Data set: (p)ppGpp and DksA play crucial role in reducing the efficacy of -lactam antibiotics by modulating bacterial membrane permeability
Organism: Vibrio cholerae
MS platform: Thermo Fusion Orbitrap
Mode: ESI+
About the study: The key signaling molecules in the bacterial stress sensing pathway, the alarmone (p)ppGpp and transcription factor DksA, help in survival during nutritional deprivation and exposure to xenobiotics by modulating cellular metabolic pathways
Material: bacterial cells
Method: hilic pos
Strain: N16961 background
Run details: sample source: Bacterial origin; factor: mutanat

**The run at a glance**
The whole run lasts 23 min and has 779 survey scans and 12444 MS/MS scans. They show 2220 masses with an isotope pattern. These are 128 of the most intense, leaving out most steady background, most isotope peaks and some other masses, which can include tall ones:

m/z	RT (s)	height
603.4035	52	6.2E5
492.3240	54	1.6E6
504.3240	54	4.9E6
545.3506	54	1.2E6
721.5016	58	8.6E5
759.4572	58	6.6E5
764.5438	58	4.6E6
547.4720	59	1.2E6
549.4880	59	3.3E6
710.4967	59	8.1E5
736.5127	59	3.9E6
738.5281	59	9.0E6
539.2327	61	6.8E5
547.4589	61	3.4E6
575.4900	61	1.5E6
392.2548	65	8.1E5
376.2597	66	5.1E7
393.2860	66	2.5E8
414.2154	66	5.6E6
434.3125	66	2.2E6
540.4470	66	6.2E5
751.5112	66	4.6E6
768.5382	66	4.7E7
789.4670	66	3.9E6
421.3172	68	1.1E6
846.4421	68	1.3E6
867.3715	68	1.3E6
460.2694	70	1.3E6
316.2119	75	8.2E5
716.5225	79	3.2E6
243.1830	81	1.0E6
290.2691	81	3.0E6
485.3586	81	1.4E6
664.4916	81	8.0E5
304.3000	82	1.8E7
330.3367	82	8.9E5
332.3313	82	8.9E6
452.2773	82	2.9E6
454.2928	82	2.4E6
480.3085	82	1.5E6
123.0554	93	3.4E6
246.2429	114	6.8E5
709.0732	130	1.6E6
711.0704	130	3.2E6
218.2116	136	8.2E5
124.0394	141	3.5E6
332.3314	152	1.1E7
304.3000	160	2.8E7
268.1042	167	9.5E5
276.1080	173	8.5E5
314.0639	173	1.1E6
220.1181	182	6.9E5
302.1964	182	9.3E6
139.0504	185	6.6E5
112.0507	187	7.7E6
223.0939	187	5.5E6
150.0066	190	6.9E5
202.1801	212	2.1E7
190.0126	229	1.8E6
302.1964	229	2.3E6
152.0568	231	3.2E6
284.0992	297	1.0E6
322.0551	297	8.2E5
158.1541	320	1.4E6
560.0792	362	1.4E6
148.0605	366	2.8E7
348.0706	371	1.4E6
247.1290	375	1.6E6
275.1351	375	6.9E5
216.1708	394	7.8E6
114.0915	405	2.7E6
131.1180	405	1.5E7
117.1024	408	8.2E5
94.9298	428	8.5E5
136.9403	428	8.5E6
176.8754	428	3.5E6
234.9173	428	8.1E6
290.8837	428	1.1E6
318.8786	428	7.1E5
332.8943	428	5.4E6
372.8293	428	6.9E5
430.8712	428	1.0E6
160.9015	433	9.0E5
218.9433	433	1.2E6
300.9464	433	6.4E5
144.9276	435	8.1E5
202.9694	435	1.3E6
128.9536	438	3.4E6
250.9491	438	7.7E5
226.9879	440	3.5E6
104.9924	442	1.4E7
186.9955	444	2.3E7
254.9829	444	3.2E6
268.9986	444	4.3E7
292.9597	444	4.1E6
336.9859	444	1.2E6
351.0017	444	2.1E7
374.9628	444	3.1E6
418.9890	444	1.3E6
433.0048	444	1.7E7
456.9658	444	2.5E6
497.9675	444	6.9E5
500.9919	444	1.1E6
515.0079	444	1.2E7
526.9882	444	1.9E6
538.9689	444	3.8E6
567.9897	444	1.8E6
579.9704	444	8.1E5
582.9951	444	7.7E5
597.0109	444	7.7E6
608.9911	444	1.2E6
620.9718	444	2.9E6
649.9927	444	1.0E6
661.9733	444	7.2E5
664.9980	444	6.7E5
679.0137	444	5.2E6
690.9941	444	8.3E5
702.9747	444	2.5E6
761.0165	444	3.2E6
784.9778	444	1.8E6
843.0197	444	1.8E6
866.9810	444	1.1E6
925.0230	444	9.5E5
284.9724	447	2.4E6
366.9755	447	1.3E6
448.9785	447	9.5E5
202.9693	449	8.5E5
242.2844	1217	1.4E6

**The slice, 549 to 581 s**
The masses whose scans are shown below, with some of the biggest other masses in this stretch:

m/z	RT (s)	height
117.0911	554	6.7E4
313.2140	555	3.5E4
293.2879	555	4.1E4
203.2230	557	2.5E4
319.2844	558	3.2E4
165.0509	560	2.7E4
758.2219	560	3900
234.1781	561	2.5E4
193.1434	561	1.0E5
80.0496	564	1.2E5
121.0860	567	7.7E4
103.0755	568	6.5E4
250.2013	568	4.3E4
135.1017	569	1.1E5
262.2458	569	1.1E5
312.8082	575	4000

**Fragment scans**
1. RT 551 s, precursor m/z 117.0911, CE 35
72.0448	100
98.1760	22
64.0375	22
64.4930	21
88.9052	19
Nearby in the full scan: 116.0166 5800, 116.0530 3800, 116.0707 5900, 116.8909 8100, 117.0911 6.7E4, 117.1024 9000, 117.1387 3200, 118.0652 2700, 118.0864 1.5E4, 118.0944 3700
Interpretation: Likely formula C6H12O2 ([M+H]+, ion C6H13O2+). Some main peaks are unassigned, so the spectrum may be mixed.

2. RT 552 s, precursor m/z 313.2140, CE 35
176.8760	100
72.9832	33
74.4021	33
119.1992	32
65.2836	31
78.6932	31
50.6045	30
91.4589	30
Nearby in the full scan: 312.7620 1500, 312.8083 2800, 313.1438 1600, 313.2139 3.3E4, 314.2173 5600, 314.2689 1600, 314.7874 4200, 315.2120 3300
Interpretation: Composition C16H34KO3+; not identified further. This ion alone may not settle the call. Some main peaks are unassigned, so the spectrum may be mixed.

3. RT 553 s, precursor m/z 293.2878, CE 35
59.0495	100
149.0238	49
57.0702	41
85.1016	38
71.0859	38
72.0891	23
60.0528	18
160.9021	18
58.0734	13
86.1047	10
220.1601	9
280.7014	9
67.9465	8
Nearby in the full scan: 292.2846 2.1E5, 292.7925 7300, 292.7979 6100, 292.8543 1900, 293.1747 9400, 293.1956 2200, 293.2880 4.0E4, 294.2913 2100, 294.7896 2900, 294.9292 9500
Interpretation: Likely formula C16H34O3 ([M+NH4]+, ion C16H38NO3+). The selected precursor is its M+1 isotope peak. Estimated probability 0.89.

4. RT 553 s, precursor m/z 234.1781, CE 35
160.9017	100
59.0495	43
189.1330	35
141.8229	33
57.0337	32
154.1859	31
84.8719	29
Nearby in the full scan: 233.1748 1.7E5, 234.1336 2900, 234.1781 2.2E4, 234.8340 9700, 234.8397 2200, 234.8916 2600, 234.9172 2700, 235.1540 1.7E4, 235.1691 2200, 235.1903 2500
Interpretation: Composition C12H25O4+; not identified further. The selected precursor is its M+1 isotope peak.

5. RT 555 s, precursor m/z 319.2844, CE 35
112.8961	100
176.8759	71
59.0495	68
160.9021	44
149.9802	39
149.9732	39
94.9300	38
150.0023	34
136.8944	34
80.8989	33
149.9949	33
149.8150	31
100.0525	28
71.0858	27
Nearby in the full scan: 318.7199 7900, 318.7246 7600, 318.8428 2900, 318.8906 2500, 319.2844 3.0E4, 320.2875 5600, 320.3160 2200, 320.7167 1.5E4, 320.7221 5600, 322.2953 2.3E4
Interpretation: Tentative composition C18H39O4+. This ion alone may not settle the call. Some main peaks are unassigned, so the spectrum may be mixed.

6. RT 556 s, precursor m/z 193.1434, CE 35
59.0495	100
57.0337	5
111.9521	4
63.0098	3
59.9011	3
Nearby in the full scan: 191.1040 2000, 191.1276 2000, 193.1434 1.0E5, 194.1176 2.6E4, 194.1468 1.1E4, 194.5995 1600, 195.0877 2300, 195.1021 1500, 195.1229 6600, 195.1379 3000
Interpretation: Likely formula C9H20O4 ([M+H]+, ion C9H21O4+). Estimated probability 0.72.
Peak assignments: 57.0337 = C3H5O+ | 59.0495 = C3H7O+ (C6H14O3 lost)

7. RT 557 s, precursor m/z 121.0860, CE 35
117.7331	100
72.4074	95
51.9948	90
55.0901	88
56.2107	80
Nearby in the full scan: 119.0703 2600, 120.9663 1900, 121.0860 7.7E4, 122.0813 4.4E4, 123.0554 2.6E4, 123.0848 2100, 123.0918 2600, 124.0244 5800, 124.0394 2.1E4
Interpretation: Composition C5H13O3+; not identified further. This scan alone may not settle the call. Some main peaks are unassigned, so the spectrum may be mixed.

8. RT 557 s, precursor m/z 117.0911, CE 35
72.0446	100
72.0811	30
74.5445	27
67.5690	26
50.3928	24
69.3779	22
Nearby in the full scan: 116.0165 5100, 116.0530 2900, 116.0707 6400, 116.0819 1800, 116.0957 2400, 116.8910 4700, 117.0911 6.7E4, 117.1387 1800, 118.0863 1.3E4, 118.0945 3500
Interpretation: Likely formula C6H12O2 ([M+H]+, ion C6H13O2+). Some main peaks are unassigned, so the spectrum may be mixed.

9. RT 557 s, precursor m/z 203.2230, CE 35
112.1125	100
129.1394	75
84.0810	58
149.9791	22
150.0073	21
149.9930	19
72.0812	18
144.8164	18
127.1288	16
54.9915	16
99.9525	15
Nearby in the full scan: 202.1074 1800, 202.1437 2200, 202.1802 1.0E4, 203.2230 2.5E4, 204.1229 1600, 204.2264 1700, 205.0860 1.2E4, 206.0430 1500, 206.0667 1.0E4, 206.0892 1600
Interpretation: Composition C10H27N4+; not identified further. This scan alone may not settle the call. Some main peaks are unassigned, so the spectrum may be mixed.

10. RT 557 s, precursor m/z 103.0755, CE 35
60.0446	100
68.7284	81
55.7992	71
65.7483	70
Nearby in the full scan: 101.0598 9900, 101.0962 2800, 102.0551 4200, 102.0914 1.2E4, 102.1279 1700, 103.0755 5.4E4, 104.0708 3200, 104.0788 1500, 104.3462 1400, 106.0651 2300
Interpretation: Composition C5H11O2+; not identified further. This scan alone may not settle the call. Some main peaks are unassigned, so the spectrum may be mixed.

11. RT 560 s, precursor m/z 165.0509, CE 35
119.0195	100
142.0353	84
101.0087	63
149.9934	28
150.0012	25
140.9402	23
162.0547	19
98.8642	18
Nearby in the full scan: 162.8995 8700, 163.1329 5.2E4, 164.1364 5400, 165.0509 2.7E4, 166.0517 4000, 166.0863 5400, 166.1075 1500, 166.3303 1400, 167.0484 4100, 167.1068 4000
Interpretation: Likely magnesium adduct ion: MgC6H9N2O2+. Estimated probability 0.65.

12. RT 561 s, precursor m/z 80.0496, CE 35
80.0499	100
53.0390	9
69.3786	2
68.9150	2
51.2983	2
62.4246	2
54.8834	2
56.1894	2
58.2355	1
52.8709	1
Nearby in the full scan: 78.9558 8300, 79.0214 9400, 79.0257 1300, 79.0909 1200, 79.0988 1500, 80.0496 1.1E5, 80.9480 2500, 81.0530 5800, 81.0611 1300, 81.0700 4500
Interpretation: Composition C5H6N+; not identified further. This scan alone may not settle the call.

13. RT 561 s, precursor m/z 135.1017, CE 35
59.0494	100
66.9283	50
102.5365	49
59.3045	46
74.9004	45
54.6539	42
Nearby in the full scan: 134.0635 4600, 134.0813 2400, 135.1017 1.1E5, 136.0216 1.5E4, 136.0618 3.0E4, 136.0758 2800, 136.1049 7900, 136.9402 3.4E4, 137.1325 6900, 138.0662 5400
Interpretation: Likely formula C6H14O3 ([M+H]+, ion C6H15O3+). Some main peaks are unassigned, so the spectrum may be mixed.

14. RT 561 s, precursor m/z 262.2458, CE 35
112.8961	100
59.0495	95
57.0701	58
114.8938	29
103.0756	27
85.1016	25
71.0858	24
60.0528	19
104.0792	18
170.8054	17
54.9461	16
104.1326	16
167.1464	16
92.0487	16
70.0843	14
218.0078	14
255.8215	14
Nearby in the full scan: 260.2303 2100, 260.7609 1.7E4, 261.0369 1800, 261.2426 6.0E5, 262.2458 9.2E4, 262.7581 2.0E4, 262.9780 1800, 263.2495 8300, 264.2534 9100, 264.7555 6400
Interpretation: Composition C15H33O3+; not identified further. The selected precursor is its M+1 isotope peak.

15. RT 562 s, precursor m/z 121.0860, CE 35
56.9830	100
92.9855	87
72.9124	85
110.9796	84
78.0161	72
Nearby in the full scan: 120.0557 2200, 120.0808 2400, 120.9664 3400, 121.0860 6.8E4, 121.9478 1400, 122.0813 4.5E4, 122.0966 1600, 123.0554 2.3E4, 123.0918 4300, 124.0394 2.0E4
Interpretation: Tentative composition C5H13O3+. Some main peaks are unassigned, so the spectrum may be mixed.

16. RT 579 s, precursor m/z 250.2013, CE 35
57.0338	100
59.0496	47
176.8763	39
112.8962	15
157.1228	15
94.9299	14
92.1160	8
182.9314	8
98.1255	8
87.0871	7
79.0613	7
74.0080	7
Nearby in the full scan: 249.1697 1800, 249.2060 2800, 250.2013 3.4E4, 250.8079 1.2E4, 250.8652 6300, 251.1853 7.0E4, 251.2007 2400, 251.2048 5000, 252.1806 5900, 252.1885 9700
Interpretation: Likely formula C12H24O4 ([M+NH4]+, ion C12H28NO4+). This scan alone may not settle the call. Estimated probability 0.89.
Peak assignments: 57.0338 = C3H5O+ | 59.0496 = C3H7O+ (C9H21NO3 lost) | 157.1228 = C9H17O2+

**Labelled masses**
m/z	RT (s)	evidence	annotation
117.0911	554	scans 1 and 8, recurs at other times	probably C6H12O2 [M+H]+ (the spectrum may be mixed) (perhaps background, or a peak's tail)
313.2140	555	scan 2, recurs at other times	probably C16H34KO3+ (the spectrum may be mixed) (perhaps background, or a peak's tail)
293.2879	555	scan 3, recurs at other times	perhaps an isotope peak of C16H38NO3+ (perhaps background, or a peak's tail)
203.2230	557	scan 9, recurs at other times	probably C10H27N4+ (the spectrum may be mixed) (perhaps background, or a peak's tail)
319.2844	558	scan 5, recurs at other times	tentatively C18H39O4+ (the spectrum may be mixed) (perhaps background, or a peak's tail)
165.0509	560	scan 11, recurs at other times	probably a magnesium adduct ion (perhaps background, or a peak's tail)
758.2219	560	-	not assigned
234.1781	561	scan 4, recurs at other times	perhaps an isotope peak of C12H25O4+ (perhaps background, or a peak's tail)
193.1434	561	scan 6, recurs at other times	probably C9H20O4 [M+H]+ (perhaps background, or a peak's tail)
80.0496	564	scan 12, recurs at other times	probably C5H6N+ (perhaps background, or a peak's tail)
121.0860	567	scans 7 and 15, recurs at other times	probably C5H13O3+ (the spectrum may be mixed) (perhaps background, or a peak's tail)
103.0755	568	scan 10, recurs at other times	probably C5H11O2+ (the spectrum may be mixed) (perhaps background, or a peak's tail)
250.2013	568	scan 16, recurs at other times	probably C12H24O4 [M+NH4]+ (perhaps background, or a peak's tail)
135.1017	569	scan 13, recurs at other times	probably C6H14O3 [M+H]+ (the spectrum may be mixed) (perhaps background, or a peak's tail)
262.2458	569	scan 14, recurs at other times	perhaps an isotope peak of C15H33O3+ (perhaps background, or a peak's tail)
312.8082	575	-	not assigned